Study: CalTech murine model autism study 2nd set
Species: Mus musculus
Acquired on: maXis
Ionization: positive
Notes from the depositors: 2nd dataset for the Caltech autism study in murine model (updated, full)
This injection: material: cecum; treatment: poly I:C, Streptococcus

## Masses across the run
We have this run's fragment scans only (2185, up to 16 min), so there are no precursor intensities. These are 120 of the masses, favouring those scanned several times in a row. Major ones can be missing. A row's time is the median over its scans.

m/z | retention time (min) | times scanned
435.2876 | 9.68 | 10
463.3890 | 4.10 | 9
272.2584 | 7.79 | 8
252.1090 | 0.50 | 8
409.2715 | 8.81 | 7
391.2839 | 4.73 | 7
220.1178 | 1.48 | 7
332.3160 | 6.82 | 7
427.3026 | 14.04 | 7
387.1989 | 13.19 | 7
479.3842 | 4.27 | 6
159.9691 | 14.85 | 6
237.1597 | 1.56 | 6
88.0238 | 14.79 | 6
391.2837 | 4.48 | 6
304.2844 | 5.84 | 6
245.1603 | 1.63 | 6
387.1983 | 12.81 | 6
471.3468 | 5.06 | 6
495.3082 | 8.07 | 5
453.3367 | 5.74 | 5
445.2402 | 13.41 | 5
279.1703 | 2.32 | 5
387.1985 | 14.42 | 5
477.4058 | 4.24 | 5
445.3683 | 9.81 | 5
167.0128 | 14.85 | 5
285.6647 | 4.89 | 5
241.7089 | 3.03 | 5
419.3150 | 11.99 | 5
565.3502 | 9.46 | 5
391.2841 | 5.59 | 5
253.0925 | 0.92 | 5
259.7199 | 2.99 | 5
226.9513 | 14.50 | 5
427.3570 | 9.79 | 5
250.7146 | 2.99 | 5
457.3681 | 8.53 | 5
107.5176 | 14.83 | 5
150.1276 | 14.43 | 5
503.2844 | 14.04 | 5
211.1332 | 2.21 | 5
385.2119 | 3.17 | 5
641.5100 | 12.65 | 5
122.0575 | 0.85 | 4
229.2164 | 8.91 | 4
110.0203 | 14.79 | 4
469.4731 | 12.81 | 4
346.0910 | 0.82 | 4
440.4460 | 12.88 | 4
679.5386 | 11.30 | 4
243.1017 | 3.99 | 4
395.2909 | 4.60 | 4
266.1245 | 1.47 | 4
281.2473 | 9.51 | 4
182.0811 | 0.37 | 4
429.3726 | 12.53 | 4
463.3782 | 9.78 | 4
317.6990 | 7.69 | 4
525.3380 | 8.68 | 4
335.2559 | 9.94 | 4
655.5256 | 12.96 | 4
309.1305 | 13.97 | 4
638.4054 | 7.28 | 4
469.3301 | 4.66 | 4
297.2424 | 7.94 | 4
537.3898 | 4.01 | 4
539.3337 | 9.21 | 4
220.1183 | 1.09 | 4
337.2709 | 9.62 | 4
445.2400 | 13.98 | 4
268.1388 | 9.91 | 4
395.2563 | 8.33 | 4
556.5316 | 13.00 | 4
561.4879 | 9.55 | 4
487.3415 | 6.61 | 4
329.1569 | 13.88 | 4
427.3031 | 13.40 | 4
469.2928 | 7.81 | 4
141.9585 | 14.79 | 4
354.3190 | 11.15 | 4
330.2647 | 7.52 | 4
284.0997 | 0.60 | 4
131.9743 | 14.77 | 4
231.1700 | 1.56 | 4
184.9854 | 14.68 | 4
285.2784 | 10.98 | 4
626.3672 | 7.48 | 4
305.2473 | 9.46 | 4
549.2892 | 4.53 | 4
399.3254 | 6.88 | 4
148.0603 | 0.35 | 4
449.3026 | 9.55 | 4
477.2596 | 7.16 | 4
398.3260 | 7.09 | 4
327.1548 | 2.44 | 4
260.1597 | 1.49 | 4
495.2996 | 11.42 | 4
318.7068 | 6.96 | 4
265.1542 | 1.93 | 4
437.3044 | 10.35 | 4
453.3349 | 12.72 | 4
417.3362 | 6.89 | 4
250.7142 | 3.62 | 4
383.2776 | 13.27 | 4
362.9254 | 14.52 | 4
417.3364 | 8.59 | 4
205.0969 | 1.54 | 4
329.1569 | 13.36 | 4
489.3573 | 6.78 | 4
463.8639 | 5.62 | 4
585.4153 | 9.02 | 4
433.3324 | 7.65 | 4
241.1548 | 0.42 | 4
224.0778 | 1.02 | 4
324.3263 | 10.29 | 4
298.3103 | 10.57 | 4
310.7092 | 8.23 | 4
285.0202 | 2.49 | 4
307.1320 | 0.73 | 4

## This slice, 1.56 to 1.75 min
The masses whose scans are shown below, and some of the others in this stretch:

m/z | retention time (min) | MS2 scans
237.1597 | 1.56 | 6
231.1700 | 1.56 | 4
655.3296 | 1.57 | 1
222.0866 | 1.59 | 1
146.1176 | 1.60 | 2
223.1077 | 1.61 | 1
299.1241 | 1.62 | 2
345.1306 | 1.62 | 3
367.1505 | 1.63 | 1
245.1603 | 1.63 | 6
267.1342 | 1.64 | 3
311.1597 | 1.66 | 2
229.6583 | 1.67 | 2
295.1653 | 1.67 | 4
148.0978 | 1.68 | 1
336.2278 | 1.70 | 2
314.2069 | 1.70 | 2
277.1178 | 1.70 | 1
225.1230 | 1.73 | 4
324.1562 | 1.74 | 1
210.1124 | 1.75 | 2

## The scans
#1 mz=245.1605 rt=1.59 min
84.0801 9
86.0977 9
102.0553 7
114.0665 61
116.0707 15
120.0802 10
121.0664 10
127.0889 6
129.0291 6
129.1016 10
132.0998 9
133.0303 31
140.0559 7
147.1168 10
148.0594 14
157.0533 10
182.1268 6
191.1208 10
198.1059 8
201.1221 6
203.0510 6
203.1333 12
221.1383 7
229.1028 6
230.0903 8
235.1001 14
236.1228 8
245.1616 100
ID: The ion is C10H21N4O3+. A better scan would help confirm this.

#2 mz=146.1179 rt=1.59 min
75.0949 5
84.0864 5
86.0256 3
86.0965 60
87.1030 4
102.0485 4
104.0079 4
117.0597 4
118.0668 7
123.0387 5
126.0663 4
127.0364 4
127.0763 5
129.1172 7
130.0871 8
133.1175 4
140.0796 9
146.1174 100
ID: The ion is C7H16NO2+. Confidence 0.96. Class: Carboxylic acids and derivatives. A better scan would help confirm this.
Fragment ions: m/z 86.0965 C5H12N+ (C2H4O2 lost); m/z 130.0871 C6H12NO2+ (CH4 lost); m/z 146.1174 C7H16NO2+ precursor

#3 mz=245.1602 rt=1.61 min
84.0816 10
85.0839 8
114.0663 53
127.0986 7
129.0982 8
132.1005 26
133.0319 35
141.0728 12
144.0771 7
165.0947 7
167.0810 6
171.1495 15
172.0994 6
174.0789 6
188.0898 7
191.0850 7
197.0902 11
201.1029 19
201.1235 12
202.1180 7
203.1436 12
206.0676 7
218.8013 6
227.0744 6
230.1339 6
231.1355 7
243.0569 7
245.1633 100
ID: The ion is C10H21N4O3+. A better scan would help confirm this.

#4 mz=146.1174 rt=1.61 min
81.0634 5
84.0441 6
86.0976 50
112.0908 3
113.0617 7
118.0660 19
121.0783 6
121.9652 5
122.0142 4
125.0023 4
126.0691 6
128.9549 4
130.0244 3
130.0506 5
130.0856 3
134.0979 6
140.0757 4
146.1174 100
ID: The ion is C7H16NO2+. Confidence 0.98. Class: Carboxylic acids and derivatives.
Fragment ions: m/z 84.0441 C4H6NO+; m/z 86.0976 C5H12N+ (C2H4O2 lost); m/z 130.0856 C6H12NO2+ (CH4 lost); m/z 146.1174 C7H16NO2+ precursor

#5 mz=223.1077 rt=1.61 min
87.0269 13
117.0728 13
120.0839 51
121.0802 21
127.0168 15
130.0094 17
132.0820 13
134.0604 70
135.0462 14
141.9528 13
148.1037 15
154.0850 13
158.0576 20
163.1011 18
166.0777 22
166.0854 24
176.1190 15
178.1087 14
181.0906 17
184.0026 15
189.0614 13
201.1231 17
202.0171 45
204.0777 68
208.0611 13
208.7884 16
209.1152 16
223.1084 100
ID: C11H15N2O3+; most likely C11H14N2O3 as [M+H]+. No structure assigned.

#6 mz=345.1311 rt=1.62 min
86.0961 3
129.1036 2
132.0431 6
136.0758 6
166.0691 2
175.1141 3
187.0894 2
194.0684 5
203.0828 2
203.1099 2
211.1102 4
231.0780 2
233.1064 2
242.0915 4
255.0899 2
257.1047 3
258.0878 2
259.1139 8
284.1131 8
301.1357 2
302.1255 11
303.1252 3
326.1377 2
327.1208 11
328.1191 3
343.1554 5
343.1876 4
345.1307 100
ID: Losses from the precursor: H2O to 327.1208, HNCO to 302.1255. Fragments with one fitting formula: 129.1036 C6H13N2O+, 86.0961 C5H12N+. Tentative formulas, best first: C15H17N6O4+, score 0.23. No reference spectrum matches.

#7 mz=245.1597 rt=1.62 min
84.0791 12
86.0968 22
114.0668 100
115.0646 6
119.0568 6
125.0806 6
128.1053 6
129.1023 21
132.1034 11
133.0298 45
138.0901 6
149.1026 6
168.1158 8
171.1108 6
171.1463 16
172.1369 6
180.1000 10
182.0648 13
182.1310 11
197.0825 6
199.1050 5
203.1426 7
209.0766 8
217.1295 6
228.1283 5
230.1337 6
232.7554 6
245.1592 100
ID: C10H21N4O3+; most likely C10H20N4O3 as [M+H]+. No structure assigned. Confidence 0.92. Class: Carboxylic acids and derivatives.
Fragment ions: m/z 86.0968 C5H12N+ (C5H9N3O3 lost); m/z 114.0668 C4H8N3O+ (C6H13NO2 lost); m/z 129.1023 C6H13N2O+ (C4H8N2O2 lost); m/z 132.1034 C6H14NO2+ (C4H7N3O lost); m/z 133.0298 C8H5O2+; m/z 149.1026 C4H13N4O2+ (C6H8O lost); m/z 217.1295 C8H17N4O3+ (C2H4 lost); m/z 245.1592 C10H21N4O3+ precursor
Chance of each structure for C10H20N4O3 [M+H]+: 0.07 CCC(C)C(NC(=O)CN(C)C(=N)N)C(=O)O; 0.05 CC(C)CC(NC(=O)CN(C)C(=N)N)C(=O)O; 0.88 other

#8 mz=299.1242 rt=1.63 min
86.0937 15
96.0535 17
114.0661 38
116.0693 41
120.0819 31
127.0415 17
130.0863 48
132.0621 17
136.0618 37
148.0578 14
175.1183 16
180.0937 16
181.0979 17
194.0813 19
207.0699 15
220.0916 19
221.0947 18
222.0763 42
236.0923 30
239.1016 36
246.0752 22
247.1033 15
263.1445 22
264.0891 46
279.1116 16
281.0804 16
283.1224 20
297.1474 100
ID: Losses from the precursor: C2H4O2 to 239.1016. Fragments with one fitting formula: 120.0819 C8H10N+. No confident formula. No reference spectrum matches.

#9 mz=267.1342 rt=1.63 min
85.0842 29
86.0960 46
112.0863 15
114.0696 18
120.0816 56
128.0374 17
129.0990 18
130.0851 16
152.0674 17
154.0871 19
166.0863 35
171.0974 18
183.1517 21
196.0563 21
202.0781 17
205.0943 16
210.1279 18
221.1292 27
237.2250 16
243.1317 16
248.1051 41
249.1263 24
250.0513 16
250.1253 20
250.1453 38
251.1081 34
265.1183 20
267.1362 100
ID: Ion formula probably C13H19N2O4+.

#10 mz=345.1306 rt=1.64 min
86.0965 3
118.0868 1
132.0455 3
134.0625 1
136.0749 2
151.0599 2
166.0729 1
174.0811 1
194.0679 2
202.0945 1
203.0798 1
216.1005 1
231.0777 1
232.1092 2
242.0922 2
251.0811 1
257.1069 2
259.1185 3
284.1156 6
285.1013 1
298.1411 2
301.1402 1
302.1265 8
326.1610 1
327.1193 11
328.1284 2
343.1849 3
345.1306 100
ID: Losses from the precursor: H2O to 327.1193, HNCO to 302.1265, CO2 to 301.1402. Fragments with one fitting formula: 118.0868 C5H12NO2+, 86.0965 C5H12N+. Tentative formulas, best first: C15H25N2O3S2+, score 0.15. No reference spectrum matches.

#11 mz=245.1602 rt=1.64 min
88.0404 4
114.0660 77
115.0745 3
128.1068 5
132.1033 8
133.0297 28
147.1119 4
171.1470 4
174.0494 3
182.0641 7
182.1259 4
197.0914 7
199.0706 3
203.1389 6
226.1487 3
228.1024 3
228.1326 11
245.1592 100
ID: Ion formula probably C10H21N4O3+. Confidence 0.83.
Fragment ions: m/z 88.0404 C3H6NO2+ (C7H15N3O lost); m/z 114.0660 C4H8N3O+ (C6H13NO2 lost); m/z 128.1068 C7H14NO+ (C3H7N3O2 lost); m/z 132.1033 C6H14NO2+ (C4H7N3O lost); m/z 133.0297 C8H5O2+; m/z 147.1119 C6H15N2O2+ (C4H6N2O lost); m/z 203.1389 C9H19N2O3+ (CH2N2 lost); m/z 245.1592 C10H21N4O3+ precursor

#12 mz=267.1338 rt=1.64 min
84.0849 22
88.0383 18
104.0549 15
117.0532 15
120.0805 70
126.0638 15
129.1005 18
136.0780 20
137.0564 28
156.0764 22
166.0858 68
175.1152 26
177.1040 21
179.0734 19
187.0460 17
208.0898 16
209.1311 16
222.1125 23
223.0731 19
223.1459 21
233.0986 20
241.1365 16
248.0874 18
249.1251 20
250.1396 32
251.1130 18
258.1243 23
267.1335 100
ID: Losses from the precursor: CH3NO to 222.1125. Fragments with one fitting formula: 120.0805 C8H10N+, 88.0383 C3H6NO2+. No confident formula. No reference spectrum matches.

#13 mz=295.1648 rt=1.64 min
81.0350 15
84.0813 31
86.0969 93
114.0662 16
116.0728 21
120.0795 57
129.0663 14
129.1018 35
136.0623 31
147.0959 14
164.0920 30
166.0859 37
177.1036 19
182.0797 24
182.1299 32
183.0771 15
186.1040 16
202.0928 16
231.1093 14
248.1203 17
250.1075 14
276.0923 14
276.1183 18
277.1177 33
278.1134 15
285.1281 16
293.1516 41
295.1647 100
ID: Tentatively H-Leu-Tyr-OH, CC(C)CC(N)C(=O)NC(Cc1ccc(O)cc1)C(=O)O or a related isomer (C15H22N2O4, [M+H]+). A better scan would help confirm this. Confidence 0.66.
Fragment ions: m/z 84.0813 C5H10N+; m/z 86.0969 C5H12N+; m/z 129.0663 C5H9N2O2+ (C10H14O2 lost); m/z 129.1018 C6H13N2O+ (C9H10O3 lost); m/z 136.0623 C7H8N2O+•; m/z 164.0920 C6H14NO4+ (C9H9N lost); m/z 166.0859 C9H12NO2+ (C6H11NO2 lost); m/z 177.1036 C10H13N2O+ (C5H10O3 lost); m/z 183.0771 C8H11N2O3+ (C7H12O lost); m/z 186.1040 C13H14O+•; m/z 250.1075 C13H16NO4+ (C2H7N lost); m/z 295.1647 C15H23N2O4+ precursor
Chance of each structure for C15H22N2O4 [M+H]+: 0.21 H-Leu-Tyr-OH, CC(C)CC(N)C(=O)NC(Cc1ccc(O)cc1)C(=O)O; 0.10 Ile-Tyr, CCC(C)C(N)C(=O)NC(Cc1ccc(O)cc1)C(=O)O; 0.69 other

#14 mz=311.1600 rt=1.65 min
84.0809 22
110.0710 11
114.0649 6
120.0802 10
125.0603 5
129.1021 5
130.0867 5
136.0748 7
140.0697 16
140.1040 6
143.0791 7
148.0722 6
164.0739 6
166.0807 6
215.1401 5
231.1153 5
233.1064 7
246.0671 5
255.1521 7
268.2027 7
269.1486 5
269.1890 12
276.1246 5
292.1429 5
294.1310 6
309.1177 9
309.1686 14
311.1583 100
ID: Ion formula probably C15H23N2O5+. The call may need more than this one scan. Confidence 0.63.
Fragment ions: m/z 84.0809 C5H10N+; m/z 120.0802 C8H10N+ (C7H13NO5 lost); m/z 125.0603 C7H9O2+ (C8H14N2O3 lost); m/z 129.1021 C6H13N2O+ (C9H10O4 lost); m/z 130.0867 C6H12NO2+ (C9H11NO3 lost); m/z 136.0748 C8H10NO+ (C7H13NO4 lost); m/z 140.0697 C7H10NO2+ (C8H13NO3 lost); m/z 215.1401 C10H19N2O3+ (C5H4O2 lost); m/z 233.1064 C13H15NO3+•; m/z 269.1486 C13H21N2O4+ (C2H2O lost); m/z 276.1246 C15H18NO4+ (H2O + NH3 lost); m/z 292.1429 C15H20N2O4+•; m/z 311.1583 C15H23N2O5+ precursor

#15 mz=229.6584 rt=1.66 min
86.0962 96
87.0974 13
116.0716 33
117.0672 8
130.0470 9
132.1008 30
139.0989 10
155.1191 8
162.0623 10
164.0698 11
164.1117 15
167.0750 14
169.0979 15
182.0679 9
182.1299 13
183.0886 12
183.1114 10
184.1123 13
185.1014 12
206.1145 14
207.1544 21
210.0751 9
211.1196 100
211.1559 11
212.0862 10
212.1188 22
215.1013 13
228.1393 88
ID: No confident formula. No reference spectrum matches.

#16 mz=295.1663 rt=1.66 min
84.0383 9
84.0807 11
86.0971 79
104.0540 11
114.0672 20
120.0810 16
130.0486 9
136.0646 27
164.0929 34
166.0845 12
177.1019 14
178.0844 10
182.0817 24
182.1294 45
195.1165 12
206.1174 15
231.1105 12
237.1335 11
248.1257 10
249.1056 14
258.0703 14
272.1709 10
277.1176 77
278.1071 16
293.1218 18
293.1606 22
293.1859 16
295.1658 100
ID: The ion is C15H23N2O4+. A better scan would help confirm this.

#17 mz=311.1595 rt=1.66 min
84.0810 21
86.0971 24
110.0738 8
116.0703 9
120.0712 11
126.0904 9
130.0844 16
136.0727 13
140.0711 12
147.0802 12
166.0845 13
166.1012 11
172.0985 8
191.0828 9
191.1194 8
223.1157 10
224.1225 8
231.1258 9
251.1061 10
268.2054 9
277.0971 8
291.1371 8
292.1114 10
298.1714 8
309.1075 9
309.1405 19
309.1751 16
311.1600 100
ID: Ion formula probably C15H23N2O5+. The call may need more than this one scan.

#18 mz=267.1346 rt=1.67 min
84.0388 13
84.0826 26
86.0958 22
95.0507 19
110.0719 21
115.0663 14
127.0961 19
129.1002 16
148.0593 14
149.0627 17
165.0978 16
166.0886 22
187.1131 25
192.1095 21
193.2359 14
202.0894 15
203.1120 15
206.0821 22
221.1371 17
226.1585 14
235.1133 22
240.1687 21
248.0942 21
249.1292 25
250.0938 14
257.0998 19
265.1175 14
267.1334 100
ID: Ion formula probably C13H19N2O4+. The call may need more than this one scan.

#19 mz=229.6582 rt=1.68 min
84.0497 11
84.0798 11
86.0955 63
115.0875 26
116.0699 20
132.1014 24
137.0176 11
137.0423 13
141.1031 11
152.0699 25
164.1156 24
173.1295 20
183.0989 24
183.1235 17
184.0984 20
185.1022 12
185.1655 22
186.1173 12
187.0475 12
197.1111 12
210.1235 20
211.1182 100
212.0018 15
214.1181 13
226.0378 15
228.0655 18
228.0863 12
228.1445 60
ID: No confident formula. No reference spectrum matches.

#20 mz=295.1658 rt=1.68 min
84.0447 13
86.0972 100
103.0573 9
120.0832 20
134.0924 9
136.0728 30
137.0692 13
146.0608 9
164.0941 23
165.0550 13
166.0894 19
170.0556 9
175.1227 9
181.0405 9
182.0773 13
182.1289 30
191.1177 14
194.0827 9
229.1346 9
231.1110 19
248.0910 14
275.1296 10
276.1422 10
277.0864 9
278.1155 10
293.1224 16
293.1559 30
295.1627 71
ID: Fragments with one fitting formula: 86.0972 C5H12N+, 84.0447 C4H6NO+. No confident formula. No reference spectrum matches.

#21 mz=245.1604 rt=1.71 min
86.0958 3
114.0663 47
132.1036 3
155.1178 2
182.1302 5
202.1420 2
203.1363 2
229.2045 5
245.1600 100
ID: C10H21N4O3+; most likely C10H20N4O3 as [M+H]+. No structure assigned. Confidence 0.90. Class: Carboxylic acids and derivatives. A better scan would help confirm this.
Fragment ions: m/z 86.0958 C5H12N+ (C5H9N3O3 lost); m/z 114.0663 C4H8N3O+ (C6H13NO2 lost); m/z 155.1178 C8H15N2O+ (C2H6N2O2 lost); m/z 182.1302 C9H16N3O+ (CH5NO2 lost); m/z 245.1600 C10H21N4O3+ precursor
Chance of each structure for C10H20N4O3 [M+H]+: 0.06 CCC(C)C(NC(=O)CN(C)C(=N)N)C(=O)O; 0.05 CC(C)CC(NC(=O)CN(C)C(=N)N)C(=O)O; 0.89 other

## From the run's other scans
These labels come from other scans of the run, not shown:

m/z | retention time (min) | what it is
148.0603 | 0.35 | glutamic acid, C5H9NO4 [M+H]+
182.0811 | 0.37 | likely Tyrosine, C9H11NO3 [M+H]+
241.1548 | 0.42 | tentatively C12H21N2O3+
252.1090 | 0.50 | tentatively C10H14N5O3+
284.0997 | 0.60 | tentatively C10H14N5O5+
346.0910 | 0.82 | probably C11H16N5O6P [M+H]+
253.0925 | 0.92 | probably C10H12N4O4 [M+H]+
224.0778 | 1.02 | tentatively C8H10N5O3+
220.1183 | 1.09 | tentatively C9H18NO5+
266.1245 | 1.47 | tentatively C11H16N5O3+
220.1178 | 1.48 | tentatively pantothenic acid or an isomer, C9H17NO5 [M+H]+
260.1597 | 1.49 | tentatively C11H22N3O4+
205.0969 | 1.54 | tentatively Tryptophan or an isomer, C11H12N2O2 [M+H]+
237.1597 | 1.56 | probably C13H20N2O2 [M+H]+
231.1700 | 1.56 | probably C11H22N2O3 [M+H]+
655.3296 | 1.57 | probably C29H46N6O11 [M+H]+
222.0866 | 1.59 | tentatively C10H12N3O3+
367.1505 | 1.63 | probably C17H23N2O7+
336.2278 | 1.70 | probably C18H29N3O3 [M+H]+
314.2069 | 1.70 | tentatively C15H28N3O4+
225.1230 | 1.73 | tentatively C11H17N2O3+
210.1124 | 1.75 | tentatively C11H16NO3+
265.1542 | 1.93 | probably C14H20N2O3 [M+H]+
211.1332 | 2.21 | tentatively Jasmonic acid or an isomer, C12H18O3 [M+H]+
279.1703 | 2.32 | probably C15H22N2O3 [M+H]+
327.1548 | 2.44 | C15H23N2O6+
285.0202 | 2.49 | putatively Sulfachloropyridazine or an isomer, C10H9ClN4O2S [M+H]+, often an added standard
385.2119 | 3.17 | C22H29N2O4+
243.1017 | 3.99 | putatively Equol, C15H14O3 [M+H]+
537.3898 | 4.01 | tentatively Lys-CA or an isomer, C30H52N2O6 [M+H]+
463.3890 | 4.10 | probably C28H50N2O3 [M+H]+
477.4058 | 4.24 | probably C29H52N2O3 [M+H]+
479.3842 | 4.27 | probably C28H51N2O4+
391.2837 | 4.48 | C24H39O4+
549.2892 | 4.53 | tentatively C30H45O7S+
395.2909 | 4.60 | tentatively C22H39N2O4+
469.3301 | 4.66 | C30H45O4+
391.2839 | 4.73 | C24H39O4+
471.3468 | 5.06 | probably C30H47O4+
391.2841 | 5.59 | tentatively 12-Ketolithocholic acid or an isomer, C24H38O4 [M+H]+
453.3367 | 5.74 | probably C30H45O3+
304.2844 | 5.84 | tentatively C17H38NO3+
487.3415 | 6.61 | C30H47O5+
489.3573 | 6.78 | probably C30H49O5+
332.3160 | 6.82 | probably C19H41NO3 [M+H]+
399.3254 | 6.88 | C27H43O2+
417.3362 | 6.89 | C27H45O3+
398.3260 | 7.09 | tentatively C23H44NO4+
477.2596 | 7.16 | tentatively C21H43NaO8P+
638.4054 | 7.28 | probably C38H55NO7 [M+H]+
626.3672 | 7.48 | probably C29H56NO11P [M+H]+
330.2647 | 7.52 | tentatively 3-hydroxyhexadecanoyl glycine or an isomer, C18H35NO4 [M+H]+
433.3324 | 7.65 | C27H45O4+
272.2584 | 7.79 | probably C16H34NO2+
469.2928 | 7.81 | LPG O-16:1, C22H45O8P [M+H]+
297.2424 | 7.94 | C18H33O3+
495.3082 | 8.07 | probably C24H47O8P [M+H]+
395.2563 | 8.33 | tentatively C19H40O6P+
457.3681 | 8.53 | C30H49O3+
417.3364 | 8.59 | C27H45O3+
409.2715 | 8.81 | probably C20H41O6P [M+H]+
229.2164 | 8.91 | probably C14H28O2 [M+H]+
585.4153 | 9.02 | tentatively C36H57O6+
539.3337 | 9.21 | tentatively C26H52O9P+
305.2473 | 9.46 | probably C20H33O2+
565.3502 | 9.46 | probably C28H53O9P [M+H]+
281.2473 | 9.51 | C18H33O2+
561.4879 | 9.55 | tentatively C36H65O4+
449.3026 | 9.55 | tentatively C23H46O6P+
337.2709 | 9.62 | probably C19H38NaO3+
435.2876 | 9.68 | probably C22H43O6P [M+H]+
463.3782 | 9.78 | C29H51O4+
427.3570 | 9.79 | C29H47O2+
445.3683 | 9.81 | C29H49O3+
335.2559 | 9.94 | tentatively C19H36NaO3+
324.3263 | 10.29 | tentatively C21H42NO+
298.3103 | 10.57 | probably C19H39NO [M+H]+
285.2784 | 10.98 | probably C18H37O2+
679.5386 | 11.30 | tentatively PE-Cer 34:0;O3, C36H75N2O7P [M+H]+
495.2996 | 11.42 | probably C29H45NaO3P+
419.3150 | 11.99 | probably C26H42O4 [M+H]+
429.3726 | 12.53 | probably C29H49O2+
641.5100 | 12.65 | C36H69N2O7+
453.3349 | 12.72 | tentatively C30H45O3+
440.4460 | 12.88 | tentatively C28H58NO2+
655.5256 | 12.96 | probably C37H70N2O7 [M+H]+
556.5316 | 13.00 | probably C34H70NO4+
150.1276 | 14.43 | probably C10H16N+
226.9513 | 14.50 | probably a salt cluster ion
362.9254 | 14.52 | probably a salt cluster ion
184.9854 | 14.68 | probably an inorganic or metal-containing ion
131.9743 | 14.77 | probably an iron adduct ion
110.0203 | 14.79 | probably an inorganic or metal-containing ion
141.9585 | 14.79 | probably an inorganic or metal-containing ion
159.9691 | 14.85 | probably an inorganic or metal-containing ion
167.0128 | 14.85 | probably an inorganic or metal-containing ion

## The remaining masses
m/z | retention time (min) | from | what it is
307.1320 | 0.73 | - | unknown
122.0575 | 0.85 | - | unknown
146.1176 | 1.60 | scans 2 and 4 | probably C7H16NO2+
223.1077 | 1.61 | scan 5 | probably C11H14N2O3 [M+H]+
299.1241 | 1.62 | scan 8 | unknown
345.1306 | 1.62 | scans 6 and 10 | unknown
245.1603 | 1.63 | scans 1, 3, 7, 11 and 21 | probably C10H20N4O3 [M+H]+
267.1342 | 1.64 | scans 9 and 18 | tentatively C13H19N2O4+
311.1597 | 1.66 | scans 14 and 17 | tentatively C15H23N2O5+
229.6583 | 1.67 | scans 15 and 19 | unknown
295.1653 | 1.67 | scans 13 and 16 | tentatively H-Leu-Tyr-OH or an isomer, C15H22N2O4 [M+H]+
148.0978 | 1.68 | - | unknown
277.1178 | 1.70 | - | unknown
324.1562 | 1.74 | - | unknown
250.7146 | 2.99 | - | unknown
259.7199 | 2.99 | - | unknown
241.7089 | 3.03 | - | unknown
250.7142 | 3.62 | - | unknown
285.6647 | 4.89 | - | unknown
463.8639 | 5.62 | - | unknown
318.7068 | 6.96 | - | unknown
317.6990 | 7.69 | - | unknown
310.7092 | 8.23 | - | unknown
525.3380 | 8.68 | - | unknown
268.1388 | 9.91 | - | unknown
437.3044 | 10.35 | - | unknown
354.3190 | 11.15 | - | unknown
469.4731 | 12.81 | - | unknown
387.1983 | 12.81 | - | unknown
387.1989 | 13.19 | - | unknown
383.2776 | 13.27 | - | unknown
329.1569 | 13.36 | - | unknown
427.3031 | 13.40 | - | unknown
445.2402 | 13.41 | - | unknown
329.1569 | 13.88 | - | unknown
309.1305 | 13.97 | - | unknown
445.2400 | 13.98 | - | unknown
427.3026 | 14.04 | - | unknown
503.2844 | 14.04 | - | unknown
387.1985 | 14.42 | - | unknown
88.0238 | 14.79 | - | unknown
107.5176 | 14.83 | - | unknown